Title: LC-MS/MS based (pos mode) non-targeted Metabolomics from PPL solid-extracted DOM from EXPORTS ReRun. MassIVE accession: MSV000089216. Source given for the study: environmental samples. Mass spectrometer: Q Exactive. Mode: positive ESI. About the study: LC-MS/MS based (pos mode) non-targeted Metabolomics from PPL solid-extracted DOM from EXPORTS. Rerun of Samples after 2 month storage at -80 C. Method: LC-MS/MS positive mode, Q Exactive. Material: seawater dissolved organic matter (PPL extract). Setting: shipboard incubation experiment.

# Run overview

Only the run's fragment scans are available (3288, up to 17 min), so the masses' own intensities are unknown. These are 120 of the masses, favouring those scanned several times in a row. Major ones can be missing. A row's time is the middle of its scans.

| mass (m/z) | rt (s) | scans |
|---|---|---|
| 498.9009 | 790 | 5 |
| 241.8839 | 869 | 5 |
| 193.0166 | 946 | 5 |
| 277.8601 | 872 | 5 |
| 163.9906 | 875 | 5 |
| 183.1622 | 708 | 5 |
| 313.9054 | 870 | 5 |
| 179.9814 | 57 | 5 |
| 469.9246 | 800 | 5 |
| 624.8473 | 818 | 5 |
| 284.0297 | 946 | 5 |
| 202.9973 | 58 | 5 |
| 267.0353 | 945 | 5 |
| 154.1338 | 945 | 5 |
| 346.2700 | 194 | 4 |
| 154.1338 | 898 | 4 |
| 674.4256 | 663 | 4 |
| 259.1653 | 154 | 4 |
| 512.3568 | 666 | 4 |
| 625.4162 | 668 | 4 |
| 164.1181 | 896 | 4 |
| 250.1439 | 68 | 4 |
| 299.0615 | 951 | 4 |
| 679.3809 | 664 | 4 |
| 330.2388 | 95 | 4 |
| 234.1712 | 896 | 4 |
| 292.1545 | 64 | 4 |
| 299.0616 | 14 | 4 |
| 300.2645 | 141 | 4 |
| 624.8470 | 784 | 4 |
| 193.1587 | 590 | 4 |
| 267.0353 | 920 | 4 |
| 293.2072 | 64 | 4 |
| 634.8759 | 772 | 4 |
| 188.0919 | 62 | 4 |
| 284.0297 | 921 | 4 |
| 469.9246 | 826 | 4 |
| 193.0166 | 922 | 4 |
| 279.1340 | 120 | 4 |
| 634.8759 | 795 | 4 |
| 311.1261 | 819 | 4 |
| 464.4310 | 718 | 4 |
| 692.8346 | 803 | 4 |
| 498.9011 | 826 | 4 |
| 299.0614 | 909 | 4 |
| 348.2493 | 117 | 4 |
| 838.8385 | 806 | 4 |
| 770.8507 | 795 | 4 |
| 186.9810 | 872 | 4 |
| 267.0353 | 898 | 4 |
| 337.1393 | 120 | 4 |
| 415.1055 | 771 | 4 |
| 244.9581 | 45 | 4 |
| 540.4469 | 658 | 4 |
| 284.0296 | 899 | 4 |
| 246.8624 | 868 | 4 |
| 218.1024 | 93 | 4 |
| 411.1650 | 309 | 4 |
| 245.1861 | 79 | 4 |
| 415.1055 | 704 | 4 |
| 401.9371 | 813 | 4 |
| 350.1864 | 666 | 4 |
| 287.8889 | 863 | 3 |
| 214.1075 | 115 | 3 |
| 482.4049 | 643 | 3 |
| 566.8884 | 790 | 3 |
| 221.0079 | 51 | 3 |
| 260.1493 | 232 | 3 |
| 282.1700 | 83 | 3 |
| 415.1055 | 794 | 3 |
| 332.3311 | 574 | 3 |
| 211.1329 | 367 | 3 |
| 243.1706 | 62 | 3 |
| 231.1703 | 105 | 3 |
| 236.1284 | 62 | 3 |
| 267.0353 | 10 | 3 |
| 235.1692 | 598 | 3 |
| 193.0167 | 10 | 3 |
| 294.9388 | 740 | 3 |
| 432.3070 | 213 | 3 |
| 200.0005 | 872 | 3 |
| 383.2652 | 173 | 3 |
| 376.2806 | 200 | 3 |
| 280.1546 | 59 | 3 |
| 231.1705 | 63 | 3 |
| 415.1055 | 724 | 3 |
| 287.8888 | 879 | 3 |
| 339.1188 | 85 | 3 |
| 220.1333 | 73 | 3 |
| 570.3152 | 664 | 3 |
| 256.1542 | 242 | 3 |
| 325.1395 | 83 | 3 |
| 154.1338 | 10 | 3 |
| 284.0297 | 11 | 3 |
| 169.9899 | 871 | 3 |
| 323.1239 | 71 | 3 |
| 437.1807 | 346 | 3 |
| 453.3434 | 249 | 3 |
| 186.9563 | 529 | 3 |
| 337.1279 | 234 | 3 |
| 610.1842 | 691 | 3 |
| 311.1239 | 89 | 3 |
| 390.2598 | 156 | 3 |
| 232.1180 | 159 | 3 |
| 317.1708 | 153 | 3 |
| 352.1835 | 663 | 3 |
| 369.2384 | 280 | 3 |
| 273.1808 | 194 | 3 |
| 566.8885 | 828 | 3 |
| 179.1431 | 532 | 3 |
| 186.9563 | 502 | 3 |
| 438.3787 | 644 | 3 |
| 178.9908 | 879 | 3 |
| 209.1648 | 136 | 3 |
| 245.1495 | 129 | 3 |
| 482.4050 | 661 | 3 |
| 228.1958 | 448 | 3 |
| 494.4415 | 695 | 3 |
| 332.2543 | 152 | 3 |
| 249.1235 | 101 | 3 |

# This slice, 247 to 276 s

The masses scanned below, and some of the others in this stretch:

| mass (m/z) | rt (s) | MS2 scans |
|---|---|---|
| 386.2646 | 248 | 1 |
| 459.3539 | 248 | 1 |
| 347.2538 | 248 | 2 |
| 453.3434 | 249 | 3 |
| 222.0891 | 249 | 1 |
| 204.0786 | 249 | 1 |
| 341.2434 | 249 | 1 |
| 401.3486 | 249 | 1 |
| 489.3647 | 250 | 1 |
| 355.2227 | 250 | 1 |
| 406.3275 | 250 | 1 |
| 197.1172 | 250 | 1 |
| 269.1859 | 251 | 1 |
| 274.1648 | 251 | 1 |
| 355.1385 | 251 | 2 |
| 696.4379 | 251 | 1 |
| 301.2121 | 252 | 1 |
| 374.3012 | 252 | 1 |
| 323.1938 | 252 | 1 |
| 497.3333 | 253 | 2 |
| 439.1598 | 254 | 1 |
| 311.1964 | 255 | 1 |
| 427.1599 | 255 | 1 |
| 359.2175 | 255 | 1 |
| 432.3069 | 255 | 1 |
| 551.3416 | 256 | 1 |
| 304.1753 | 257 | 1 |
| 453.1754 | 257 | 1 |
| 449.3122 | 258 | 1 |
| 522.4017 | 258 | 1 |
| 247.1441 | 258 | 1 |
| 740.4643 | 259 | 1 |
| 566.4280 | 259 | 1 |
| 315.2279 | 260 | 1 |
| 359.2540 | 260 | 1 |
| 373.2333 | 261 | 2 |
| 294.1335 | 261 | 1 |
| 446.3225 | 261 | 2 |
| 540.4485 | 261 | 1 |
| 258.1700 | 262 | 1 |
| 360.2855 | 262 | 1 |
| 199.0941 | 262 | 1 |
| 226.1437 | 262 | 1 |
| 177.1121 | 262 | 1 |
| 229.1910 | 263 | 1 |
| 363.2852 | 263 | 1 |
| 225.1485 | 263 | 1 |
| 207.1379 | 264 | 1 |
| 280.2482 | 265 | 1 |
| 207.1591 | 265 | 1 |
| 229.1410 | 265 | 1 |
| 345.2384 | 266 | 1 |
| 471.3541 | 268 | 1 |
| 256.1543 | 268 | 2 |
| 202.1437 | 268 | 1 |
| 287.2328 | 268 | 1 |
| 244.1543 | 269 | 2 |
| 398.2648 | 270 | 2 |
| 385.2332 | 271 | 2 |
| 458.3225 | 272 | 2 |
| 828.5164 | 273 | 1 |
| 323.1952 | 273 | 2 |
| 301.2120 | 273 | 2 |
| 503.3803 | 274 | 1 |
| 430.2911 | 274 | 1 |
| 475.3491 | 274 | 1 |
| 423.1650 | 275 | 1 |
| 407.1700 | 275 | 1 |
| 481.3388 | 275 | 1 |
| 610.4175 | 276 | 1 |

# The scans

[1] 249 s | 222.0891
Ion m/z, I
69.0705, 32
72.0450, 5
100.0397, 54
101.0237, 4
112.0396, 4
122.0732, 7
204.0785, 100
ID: Ion C9H17ClNO3+, likely [M+H]+ of C9H16ClNO3; structure open. (p = 0.93). Likely class: Fatty Acyls.
Chance of each structure for C9H16ClNO3 [M+H]+:
O=C(O)CCC(=O)NCCCCCCl (in silico): 0.21
not listed: 0.79
Peaks:
69.0705: C5H9+
72.0450: C3H6NO+
100.0397: C4H6NO2+
101.0237: C4H5O3+
112.0396: C5H6NO2+
122.0732: C5H13ClN+
204.0785: C9H15ClNO2+ loss of H2O

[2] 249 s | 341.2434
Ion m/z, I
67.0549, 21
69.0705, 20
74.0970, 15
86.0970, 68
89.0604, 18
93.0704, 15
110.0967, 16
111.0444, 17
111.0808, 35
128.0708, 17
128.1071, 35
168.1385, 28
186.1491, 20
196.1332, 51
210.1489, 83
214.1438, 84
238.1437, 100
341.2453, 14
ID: Ion formula probably C18H33N2O4+. (p = 0.52).
Peaks:
67.0549: C5H7+
69.0705: C5H9+
74.0970: C4H12N+
86.0970: C5H12N+
93.0704: C7H9+
110.0967: C7H12N+
111.0444: C6H7O2+
111.0808: C7H11O+
128.0708: C6H10NO2+
128.1071: C7H14NO+
168.1385: C10H18NO+
186.1491: C10H20NO2+
196.1332: C11H18NO2+
210.1489: C12H20NO2+
214.1438: C11H20NO3+
238.1437: C13H20NO3+
341.2453: C18H33N2O4+ precursor

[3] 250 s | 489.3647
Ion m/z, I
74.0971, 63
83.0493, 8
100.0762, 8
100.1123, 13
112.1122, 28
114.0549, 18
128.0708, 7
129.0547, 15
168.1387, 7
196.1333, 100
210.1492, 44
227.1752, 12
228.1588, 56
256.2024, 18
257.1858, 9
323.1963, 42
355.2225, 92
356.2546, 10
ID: Fragments with one fitting formula: 168.1387 C10H18NO+, 129.0547 C6H9O3+, 128.0708 C6H10NO2+, 114.0549 C5H8NO2+, 112.1122 C7H14N+, 100.1123 C6H14N+, 100.0762 C5H10NO+, 83.0493 C5H7O+, 74.0971 C4H12N+.

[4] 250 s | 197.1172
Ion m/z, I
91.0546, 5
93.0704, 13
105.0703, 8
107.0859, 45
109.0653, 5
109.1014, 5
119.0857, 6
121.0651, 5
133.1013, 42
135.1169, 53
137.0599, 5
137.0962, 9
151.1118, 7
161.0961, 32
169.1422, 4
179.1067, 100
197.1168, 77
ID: Neutral formula C11H16O3 ([M+H]+); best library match Loliolide, SMILES CC1(C)CC(O)CC2(C)OC(=O)C=C12. Compound class: Organoheterocyclic compounds > Benzofurans.
Peaks:
91.0546: C7H7+
93.0704: C7H9+
105.0703: C8H9+ loss of C3H8O3
107.0859: C8H11+ loss of C3H6O3
109.0653: C7H9O+ loss of C4H8O2
109.1014: C8H13+ loss of C3H4O3
119.0857: C9H11+ loss of C2H6O3
121.0651: C8H9O+ loss of C3H8O2
133.1013: C10H13+ loss of CH2O2 + H2O
135.1169: C10H15+ loss of CH2O3
137.0599: C8H9O2+ loss of C3H8O
137.0962: C9H13O+ loss of C2H4O2
151.1118: C10H15O+ loss of CH2O2
161.0961: C11H13O+ loss of 2 H2O
179.1067: C11H15O2+ loss of H2O
197.1168: C11H17O3+ precursor

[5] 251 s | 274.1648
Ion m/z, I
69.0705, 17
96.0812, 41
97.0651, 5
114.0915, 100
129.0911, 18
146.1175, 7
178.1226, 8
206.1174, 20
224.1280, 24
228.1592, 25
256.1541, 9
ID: Ion formula C13H24NO5+; adduct and structure open. (p = 1.00). Likely class: Fatty Acyls.
Peaks:
69.0705: C5H9+
96.0812: C6H10N+
97.0651: C6H9O+
114.0915: C6H12NO+
129.0911: C7H13O2+
146.1175: C7H16NO2+
178.1226: C11H16NO+
206.1174: C12H16NO2+
224.1280: C12H18NO3+
228.1592: C12H22NO3+ loss of CH2O2
256.1541: C13H22NO4+ loss of H2O

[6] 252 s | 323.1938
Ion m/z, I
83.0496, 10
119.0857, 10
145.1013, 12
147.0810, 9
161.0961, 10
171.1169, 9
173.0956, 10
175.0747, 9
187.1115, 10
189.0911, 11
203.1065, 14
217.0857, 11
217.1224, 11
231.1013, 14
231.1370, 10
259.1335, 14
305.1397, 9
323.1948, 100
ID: Ion C15H28N2NaO4+, likely [M+Na]+ of C15H28N2O4; structure open. (p = 0.93). Likely class: Fatty Acyls. This ion alone may not settle the call.
Peaks:
83.0496: C5H7O+
119.0857: C9H11+
145.1013: C11H13+
147.0810: C10H11O+
161.0961: C11H13O+
171.1169: C13H15+
173.0956: C12H13O+
187.1115: C13H15O+
189.0911: C12H13O2+
203.1065: C13H15O2+
217.1224: C14H17O2+
231.1370: C13H20NaO2+ loss of C2H8N2O2
323.1948: C15H28N2NaO4+ precursor

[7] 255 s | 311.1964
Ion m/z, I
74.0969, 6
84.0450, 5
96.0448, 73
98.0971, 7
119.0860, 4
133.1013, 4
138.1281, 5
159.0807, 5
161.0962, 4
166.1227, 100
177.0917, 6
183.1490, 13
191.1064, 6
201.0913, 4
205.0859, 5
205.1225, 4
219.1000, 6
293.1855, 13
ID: Ion formula C16H27N2O4+; adduct and structure open. (p = 0.91).
Peaks:
74.0969: C4H12N+
84.0450: C4H6NO+
96.0448: C5H6NO+
98.0971: C6H12N+
119.0860: C9H11+
133.1013: C10H13+
138.1281: C9H16N+
159.0807: C11H11O+
161.0962: C11H13O+
166.1227: C10H16NO+
177.0917: C11H13O2+
183.1490: C10H19N2O+
191.1064: C12H15O2+
201.0913: C13H13O2+
205.1225: C13H17O2+

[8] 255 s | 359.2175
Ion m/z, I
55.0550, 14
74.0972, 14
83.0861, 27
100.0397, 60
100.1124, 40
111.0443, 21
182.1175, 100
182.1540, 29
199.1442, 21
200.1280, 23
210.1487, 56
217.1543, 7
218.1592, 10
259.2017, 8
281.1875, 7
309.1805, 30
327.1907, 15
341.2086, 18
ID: Ion C17H31N2O6+, likely [M+H]+ of C17H30N2O6; structure open. (p = 0.98).
Peaks:
55.0550: C4H7+
74.0972: C4H12N+
83.0861: C6H11+
100.0397: C4H6NO2+
100.1124: C6H14N+
111.0443: C6H7O2+
182.1175: C10H16NO2+
182.1540: C11H20NO+
199.1442: C10H19N2O2+
200.1280: C10H18NO3+
210.1487: C12H20NO2+
217.1543: C10H21N2O3+
259.2017: C13H27N2O3+
281.1875: C15H25N2O3+ loss of C2H6O3
341.2086: C17H29N2O5+ loss of H2O

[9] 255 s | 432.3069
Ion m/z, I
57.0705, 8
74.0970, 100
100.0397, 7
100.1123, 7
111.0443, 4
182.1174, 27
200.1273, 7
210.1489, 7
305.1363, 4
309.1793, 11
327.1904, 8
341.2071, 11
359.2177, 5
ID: Ion formula probably C21H42N3O6+. This ion alone may not settle the call. (p = 0.81).
Peaks:
57.0705: C4H9+
74.0970: C4H12N+
100.0397: C4H6NO2+
100.1123: C6H14N+
111.0443: C6H7O2+
182.1174: C10H16NO2+
210.1489: C12H20NO2+
359.2177: C17H31N2O6+ loss of C4H11N

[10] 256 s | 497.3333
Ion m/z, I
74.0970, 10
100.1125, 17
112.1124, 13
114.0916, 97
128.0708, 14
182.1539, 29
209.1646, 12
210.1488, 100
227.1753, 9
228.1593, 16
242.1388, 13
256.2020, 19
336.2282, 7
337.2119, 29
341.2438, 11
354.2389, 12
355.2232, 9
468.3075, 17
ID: Fragments with one fitting formula: 128.0708 C6H10NO2+, 114.0916 C6H12NO+, 112.1124 C7H14N+, 100.1125 C6H14N+, 74.0970 C4H12N+. Candidate ion formulas, none certain: C25H45N4O6+, score 0.16.

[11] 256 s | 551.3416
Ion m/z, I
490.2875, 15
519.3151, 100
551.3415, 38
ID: Ion formula probably C26H48N4NaO7+. This ion alone may not settle the call. (p = 0.63).
Peaks:
519.3151: C25H44N4NaO6+ loss of CH4O
551.3415: C26H48N4NaO7+ precursor

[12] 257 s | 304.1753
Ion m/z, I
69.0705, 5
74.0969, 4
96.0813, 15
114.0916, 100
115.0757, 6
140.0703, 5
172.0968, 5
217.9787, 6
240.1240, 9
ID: Ion C14H26NO6+, likely [M+H]+ of C14H25NO6; structure open. (p = 0.89).
Peaks:
69.0705: C5H9+
74.0969: C4H12N+
96.0813: C6H10N+
114.0916: C6H12NO+
115.0757: C6H11O2+
140.0703: C7H10NO2+
172.0968: C8H14NO3+
240.1240: C12H18NO4+

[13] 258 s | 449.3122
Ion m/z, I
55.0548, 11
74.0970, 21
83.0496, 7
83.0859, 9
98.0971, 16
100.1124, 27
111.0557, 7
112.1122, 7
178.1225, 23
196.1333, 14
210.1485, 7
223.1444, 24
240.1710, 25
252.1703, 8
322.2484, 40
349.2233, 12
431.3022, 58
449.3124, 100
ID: Ion formula C24H41N4O4+; adduct and structure open. (p = 0.99).
Peaks:
55.0548: C4H7+
74.0970: C4H12N+
83.0496: C5H7O+
83.0859: C6H11+
98.0971: C6H12N+
100.1124: C6H14N+
111.0557: C5H7N2O+
112.1122: C7H14N+
178.1225: C11H16NO+
196.1333: C11H18NO2+
210.1485: C12H20NO2+
223.1444: C12H19N2O2+
240.1710: C12H22N3O2+
252.1703: C13H22N3O2+
349.2233: C18H29N4O3+
431.3022: C24H39N4O3+ loss of H2O
449.3124: C24H41N4O4+ precursor

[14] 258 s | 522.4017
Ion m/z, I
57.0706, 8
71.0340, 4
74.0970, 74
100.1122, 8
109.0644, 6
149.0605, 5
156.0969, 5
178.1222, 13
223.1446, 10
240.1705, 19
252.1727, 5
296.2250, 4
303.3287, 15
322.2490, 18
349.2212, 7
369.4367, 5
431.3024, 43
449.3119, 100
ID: Fragments with one fitting formula: 100.1122 C6H14N+, 74.0970 C4H12N+.

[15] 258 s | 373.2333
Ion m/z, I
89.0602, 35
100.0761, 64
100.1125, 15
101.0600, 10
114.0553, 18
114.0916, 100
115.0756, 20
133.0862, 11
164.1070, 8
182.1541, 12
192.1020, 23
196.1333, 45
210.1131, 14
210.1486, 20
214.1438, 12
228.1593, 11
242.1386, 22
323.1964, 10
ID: Ion formula C18H33N2O6+; adduct and structure open. (p = 1.00).
Peaks:
89.0602: C4H9O2+
100.0761: C5H10NO+
100.1125: C6H14N+
101.0600: C5H9O2+
114.0553: C5H8NO2+
114.0916: C6H12NO+
115.0756: C6H11O2+
133.0862: C6H13O3+
164.1070: C10H14NO+
182.1541: C11H20NO+
192.1020: C11H14NO2+
196.1333: C11H18NO2+
210.1131: C11H16NO3+
210.1486: C12H20NO2+
214.1438: C11H20NO3+
228.1593: C12H22NO3+
242.1386: C12H20NO4+

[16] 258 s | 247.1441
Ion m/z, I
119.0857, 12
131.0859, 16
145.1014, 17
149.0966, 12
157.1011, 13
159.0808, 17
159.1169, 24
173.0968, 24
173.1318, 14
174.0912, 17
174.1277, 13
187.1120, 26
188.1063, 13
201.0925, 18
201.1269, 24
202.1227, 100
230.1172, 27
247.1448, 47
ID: Ion formula probably C14H19N2O2+. (p = 0.77).
Peaks:
119.0857: C9H11+
131.0859: C10H11+
145.1014: C11H13+
149.0966: C10H13O+ loss of C4H6N2O
157.1011: C12H13+ loss of C2H6N2O2
159.0808: C11H11O+ loss of C3H8N2O
159.1169: C12H15+ loss of C2H4N2O2
173.0968: C12H13O+ loss of C2H6N2O
174.0912: C11H12NO+ loss of C3H7NO
174.1277: C12H16N+ loss of C2H3NO2
187.1120: C13H15O+ loss of CH4N2O
201.0925: C13H13O2+ loss of CH6N2
202.1227: C13H16NO+ loss of CH3NO
230.1172: C14H16NO2+ loss of NH3
247.1448: C14H19N2O2+ precursor

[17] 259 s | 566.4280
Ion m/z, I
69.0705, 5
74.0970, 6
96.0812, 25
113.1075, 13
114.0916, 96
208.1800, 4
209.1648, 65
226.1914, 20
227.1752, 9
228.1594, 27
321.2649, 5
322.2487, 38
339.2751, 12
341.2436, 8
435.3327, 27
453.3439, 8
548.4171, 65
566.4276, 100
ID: Tentatively O=C1CCCCCNC(=O)CCCCCNC(=O)CCCCCNC(=O)CCCCCNC(=O)CCCCCN1 (C30H55N5O5, [M+H]+). (p = 0.58).
Chance of each structure for C30H55N5O5 [M+H]+:
O=C1CCCCCNC(=O)CCCCCNC(=O)CCCCCNC(=O)CCCCCNC(=O)CCCCCN1: 0.58
not listed: 0.42
Peaks:
69.0705: C5H9+
74.0970: C4H12N+
96.0812: C6H10N+
113.1075: C6H13N2+
114.0916: C6H12NO+
209.1648: C12H21N2O+
226.1914: C12H24N3O+
227.1752: C12H23N2O2+
228.1594: C12H22NO3+
341.2436: C18H33N2O4+
453.3439: C24H45N4O4+
548.4171: C30H54N5O4+ loss of H2O
566.4276: C30H56N5O5+ precursor

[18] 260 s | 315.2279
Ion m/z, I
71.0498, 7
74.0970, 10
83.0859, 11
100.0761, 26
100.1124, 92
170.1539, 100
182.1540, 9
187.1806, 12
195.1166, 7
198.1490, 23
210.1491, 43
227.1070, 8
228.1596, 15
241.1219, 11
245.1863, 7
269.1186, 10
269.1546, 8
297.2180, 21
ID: Ion C16H31N2O4+, likely [M+H]+ of C16H30N2O4; structure open. (p = 0.93).
Peaks:
71.0498: C4H7O+
74.0970: C4H12N+
83.0859: C6H11+
100.0761: C5H10NO+
100.1124: C6H14N+
170.1539: C10H20NO+
182.1540: C11H20NO+
187.1806: C10H23N2O+
198.1490: C11H20NO2+
210.1491: C12H20NO2+
228.1596: C12H22NO3+ loss of C4H9NO
245.1863: C12H25N2O3+ loss of C4H6O
297.2180: C16H29N2O3+ loss of H2O

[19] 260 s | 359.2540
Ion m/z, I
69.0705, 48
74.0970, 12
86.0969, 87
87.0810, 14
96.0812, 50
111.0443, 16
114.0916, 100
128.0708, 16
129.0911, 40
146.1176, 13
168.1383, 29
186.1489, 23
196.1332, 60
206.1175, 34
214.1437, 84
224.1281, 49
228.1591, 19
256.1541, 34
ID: Ion formula C18H35N2O5+; adduct and structure open. (p = 0.99). Likely class: Fatty Acyls.
Peaks:
69.0705: C5H9+
74.0970: C4H12N+
86.0969: C5H12N+
87.0810: C5H11O+
96.0812: C6H10N+
111.0443: C6H7O2+
114.0916: C6H12NO+
128.0708: C6H10NO2+
129.0911: C7H13O2+
146.1176: C7H16NO2+
168.1383: C10H18NO+
186.1489: C10H20NO2+
196.1332: C11H18NO2+
214.1437: C11H20NO3+
228.1591: C12H22NO3+
256.1541: C13H22NO4+

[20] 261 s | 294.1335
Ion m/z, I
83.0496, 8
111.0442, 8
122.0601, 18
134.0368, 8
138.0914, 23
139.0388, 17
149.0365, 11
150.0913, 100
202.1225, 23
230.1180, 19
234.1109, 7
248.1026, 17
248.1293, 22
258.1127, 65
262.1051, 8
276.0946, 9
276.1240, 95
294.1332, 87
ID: Ion C15H20NO5+, likely [M+H]+ of C15H19NO5; structure open. (p = 0.80).
Peaks:
83.0496: C5H7O+
111.0442: C6H7O2+
122.0601: C7H8NO+
138.0914: C8H12NO+
139.0388: C7H7O3+
150.0913: C9H12NO+
202.1225: C13H16NO+ loss of C2H4O4
230.1180: C14H16NO2+ loss of CH2O2 + H2O
248.1293: C14H18NO3+ loss of CH2O2
258.1127: C15H16NO3+ loss of 2 H2O
276.1240: C15H18NO4+ loss of H2O
294.1332: C15H20NO5+ precursor

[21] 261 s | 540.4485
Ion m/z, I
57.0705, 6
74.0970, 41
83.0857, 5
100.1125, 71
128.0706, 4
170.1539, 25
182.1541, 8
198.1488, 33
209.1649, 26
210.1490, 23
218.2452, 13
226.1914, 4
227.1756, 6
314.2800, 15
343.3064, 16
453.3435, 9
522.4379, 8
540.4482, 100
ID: Ion C29H58N5O4+, likely [M+H]+ of C29H57N5O4; structure open. (p = 0.93).
Peaks:
57.0705: C4H9+
74.0970: C4H12N+
83.0857: C6H11+
100.1125: C6H14N+
128.0706: C6H10NO2+
170.1539: C10H20NO+
182.1541: C11H20NO+
198.1488: C11H20NO2+
209.1649: C12H21N2O+
210.1490: C12H20NO2+
226.1914: C12H24N3O+
227.1756: C12H23N2O2+
453.3435: C24H45N4O4+ loss of C5H13N
522.4379: C29H56N5O3+ loss of H2O
540.4482: C29H58N5O4+ precursor

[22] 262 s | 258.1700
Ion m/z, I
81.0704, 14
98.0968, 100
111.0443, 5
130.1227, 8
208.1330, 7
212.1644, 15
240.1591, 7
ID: Ion formula C13H24NO4+; adduct and structure open. (p = 1.00).
Peaks:
81.0704: C6H9+
98.0968: C6H12N+
111.0443: C6H7O2+
130.1227: C7H16NO+
208.1330: C12H18NO2+
212.1644: C12H22NO2+ loss of CH2O2
240.1591: C13H22NO3+ loss of H2O

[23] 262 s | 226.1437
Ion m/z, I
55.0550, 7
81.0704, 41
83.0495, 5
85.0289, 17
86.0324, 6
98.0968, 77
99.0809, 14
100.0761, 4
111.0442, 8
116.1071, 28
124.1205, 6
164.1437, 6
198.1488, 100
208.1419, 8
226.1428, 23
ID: Ion formula C12H20NO3+; adduct and structure open. (p = 1.00).
Peaks:
55.0550: C4H7+
81.0704: C6H9+
83.0495: C5H7O+
85.0289: C4H5O2+
98.0968: C6H12N+
99.0809: C6H11O+
100.0761: C5H10NO+
111.0442: C6H7O2+
116.1071: C6H14NO+
164.1437: C11H18N+ loss of CH2O3
198.1488: C11H20NO2+ loss of CO
226.1428: C12H20NO3+ precursor

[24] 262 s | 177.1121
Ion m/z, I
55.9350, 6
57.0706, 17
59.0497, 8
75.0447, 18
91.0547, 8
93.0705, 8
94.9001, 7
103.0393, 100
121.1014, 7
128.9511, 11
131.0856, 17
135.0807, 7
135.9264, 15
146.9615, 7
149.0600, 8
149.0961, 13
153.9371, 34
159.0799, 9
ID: Ion formula C8H17O4+; adduct and structure open. Possibly formed in the source. (p = 0.97).
Peaks:
57.0706: C4H9+
59.0497: C3H7O+
75.0447: C3H7O2+
91.0547: C7H7+
93.0705: C7H9+
103.0393: C4H7O3+ loss of C4H10O

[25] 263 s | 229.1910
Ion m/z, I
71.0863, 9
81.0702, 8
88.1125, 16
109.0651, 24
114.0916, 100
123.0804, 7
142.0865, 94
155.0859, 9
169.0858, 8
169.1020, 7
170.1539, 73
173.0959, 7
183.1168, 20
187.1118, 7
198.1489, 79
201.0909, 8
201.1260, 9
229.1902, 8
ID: Ion C12H25N2O2+, likely [M+H]+ of C12H24N2O2; structure open. (p = 0.97).
Peaks:
71.0863: C5H11+
81.0702: C6H9+
88.1125: C5H14N+
109.0651: C7H9O+
114.0916: C6H12NO+
123.0804: C8H11O+
142.0865: C7H12NO2+ loss of C5H13N
170.1539: C10H20NO+ loss of C2H5NO
198.1489: C11H20NO2+ loss of CH5N
229.1902: C12H25N2O2+ precursor

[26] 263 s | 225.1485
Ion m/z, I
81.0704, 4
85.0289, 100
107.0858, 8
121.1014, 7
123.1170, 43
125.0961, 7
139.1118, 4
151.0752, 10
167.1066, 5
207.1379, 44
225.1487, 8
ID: Ion formula C13H21O3+; adduct and structure open. (p = 1.00).
Peaks:
81.0704: C6H9+
85.0289: C4H5O2+
107.0858: C8H11+
121.1014: C9H13+
123.1170: C9H15+
125.0961: C8H13O+
139.1118: C9H15O+ loss of C4H6O2
151.0752: C9H11O2+ loss of C4H10O
167.1066: C10H15O2+ loss of C3H6O
207.1379: C13H19O2+ loss of H2O
225.1487: C13H21O3+ precursor

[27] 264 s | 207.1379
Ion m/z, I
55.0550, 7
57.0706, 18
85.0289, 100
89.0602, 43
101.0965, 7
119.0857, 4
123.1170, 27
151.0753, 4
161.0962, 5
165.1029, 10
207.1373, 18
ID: Ion formula C13H19O2+; adduct and structure open. (p = 1.00).
Peaks:
55.0550: C4H7+
57.0706: C4H9+
85.0289: C4H5O2+
101.0965: C6H13O+
119.0857: C9H11+ loss of C4H8O2
123.1170: C9H15+ loss of C4H4O2
151.0753: C9H11O2+ loss of C4H8
161.0962: C11H13O+ loss of C2H6O
207.1373: C13H19O2+ precursor

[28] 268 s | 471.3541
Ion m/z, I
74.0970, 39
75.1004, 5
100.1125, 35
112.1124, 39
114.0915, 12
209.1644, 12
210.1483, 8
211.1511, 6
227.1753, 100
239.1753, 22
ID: Ion formula probably C24H47N4O5+. This ion alone may not settle the call. (p = 0.67).
Peaks:
74.0970: C4H12N+
100.1125: C6H14N+
112.1124: C7H14N+
114.0915: C6H12NO+
227.1753: C12H23N2O2+
239.1753: C13H23N2O2+

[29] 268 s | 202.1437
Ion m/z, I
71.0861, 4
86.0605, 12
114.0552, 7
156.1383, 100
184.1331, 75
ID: Ion C10H20NO3+, likely [M+H]+ of C10H19NO3; structure open. (p = 0.99). Likely class: Fatty Acyls.
Chance of each structure for C10H19NO3 [M+H]+:
5-oxo-5-(pentylamino)pentanoic acid, CCCCCNC(=O)CCCC(=O)O: 0.07
5-(3-methylbutylamino)-5-oxopentanoic acid, CC(C)CCNC(=O)CCCC(=O)O: 0.04
not listed: 0.89
Peaks:
71.0861: C5H11+
86.0605: C4H8NO+
114.0552: C5H8NO2+ loss of C5H12O
156.1383: C9H18NO+ loss of CH2O2
184.1331: C10H18NO2+ loss of H2O

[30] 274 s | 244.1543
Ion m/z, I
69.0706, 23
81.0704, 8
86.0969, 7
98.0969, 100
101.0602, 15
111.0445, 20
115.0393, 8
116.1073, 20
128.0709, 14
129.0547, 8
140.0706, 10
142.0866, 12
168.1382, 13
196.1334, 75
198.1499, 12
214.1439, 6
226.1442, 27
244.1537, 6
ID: Ion formula C12H22NO4+; adduct and structure open. (p = 1.00).
Peaks:
69.0706: C5H9+
81.0704: C6H9+
86.0969: C5H12N+
98.0969: C6H12N+
101.0602: C5H9O2+
111.0445: C6H7O2+
115.0393: C5H7O3+
116.1073: C6H14NO+
128.0709: C6H10NO2+
129.0547: C6H9O3+
140.0706: C7H10NO2+
142.0866: C7H12NO2+
168.1382: C10H18NO+ loss of C2H4O3
196.1334: C11H18NO2+ loss of CH4O2
198.1499: C11H20NO2+ loss of CH2O2
214.1439: C11H20NO3+ loss of CH2O
226.1442: C12H20NO3+ loss of H2O
244.1537: C12H22NO4+ precursor

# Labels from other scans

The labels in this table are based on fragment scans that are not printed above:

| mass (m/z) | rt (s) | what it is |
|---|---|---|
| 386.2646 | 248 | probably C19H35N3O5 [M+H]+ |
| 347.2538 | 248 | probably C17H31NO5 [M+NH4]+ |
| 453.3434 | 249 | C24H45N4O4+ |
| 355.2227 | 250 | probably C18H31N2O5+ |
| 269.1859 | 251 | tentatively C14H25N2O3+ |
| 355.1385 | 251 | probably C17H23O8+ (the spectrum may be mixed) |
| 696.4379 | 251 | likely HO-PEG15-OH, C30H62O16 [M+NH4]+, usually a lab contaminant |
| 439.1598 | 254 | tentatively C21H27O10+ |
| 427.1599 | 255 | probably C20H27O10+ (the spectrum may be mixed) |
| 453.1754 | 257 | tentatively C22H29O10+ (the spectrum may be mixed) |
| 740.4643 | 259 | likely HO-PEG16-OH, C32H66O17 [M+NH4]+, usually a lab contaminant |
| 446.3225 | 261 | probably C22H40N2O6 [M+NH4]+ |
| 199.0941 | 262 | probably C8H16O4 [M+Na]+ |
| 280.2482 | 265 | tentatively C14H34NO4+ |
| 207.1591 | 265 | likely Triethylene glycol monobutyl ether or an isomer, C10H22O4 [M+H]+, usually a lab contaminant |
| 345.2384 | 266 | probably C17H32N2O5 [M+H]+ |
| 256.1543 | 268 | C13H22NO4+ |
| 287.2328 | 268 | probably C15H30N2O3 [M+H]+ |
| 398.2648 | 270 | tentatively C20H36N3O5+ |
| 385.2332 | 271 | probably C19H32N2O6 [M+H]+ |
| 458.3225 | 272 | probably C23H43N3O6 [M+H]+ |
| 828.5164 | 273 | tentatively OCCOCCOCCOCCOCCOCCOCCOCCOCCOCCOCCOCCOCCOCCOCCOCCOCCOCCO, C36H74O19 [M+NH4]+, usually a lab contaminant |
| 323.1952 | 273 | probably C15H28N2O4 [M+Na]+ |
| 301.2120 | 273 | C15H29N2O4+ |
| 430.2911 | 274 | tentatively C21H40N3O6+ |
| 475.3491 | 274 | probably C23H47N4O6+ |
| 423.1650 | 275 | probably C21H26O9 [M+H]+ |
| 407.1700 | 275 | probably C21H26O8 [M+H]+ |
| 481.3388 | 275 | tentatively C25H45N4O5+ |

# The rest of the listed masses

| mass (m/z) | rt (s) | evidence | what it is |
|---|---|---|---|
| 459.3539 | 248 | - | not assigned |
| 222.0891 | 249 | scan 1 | probably C9H16ClNO3 [M+H]+ |
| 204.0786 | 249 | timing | probably [M+H-H2O]+ of the molecule that gives 222.0891 (C9H16ClNO3) |
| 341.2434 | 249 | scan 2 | tentatively C18H33N2O4+ |
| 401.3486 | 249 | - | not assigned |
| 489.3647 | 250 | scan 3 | not assigned |
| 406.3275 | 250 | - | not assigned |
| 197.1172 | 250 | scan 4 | putatively Loliolide, C11H16O3 [M+H]+ |
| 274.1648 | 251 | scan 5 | C13H24NO5+ |
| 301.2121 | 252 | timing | probably [M+H]+ of the molecule that gives 323.1938 (C15H28N2O4) |
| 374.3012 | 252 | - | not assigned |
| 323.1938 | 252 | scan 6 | probably C15H28N2O4 [M+Na]+ |
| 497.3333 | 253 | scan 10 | not assigned |
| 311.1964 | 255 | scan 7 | C16H27N2O4+ |
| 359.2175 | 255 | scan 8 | probably C17H30N2O6 [M+H]+ |
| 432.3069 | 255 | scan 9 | tentatively C21H42N3O6+ |
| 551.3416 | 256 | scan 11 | tentatively C26H48N4NaO7+ |
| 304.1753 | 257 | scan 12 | probably C14H25NO6 [M+H]+ |
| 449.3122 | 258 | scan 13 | C24H41N4O4+ |
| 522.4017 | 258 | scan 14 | not assigned |
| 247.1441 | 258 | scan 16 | tentatively C14H19N2O2+ |
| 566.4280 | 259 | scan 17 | tentatively O=C1CCCCCNC(=O)CCCCCNC(=O)CCCCCNC(=O)CCCCCNC(=O)CCCCCN1, C30H55N5O5 [M+H]+, usually a lab contaminant |
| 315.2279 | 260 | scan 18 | probably C16H30N2O4 [M+H]+ |
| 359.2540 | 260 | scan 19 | C18H35N2O5+ |
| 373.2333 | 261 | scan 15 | C18H33N2O6+ |
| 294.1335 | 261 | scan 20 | probably C15H19NO5 [M+H]+ |
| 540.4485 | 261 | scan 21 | probably C29H57N5O4 [M+H]+ |
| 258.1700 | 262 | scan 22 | C13H24NO4+ |
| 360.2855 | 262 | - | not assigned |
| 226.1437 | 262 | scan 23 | C12H20NO3+ |
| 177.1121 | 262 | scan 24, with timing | probably [M+H]+ of the molecule that gives 199.0941 (C8H16O4) |
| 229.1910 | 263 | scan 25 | probably C12H24N2O2 [M+H]+ |
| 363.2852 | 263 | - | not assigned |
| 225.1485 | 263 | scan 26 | C13H21O3+ |
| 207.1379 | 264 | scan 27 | C13H19O2+ |
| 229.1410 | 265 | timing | probably [M+Na]+ of the molecule that gives 207.1591 (likely Triethylene glycol monobutyl ether or an isomer), usually a lab contaminant |
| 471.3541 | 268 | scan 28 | tentatively C24H47N4O5+ |
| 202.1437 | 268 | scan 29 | probably C10H19NO3 [M+H]+ |
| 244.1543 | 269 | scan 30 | C12H22NO4+ |
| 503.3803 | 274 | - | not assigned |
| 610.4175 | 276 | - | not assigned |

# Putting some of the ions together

- At 249 s, 2 masses probably come from one molecule, C9H16ClNO3: 222.0891 [M+H]+ and 204.0786 [M+H-H2O]+.
- At 252 s, 2 masses probably come from one molecule, C15H28N2O4: 323.1938 [M+Na]+ and 301.2121 [M+H]+.
- At 262 s, 2 masses probably come from one molecule, C8H16O4: 199.0941 [M+Na]+ and 177.1121 [M+H]+.
- At 265 s, 2 masses probably come from one molecule, likely Triethylene glycol monobutyl ether or an isomer (C10H22O4), usually a lab contaminant: 207.1591 [M+H]+ and 229.1410 [M+Na]+.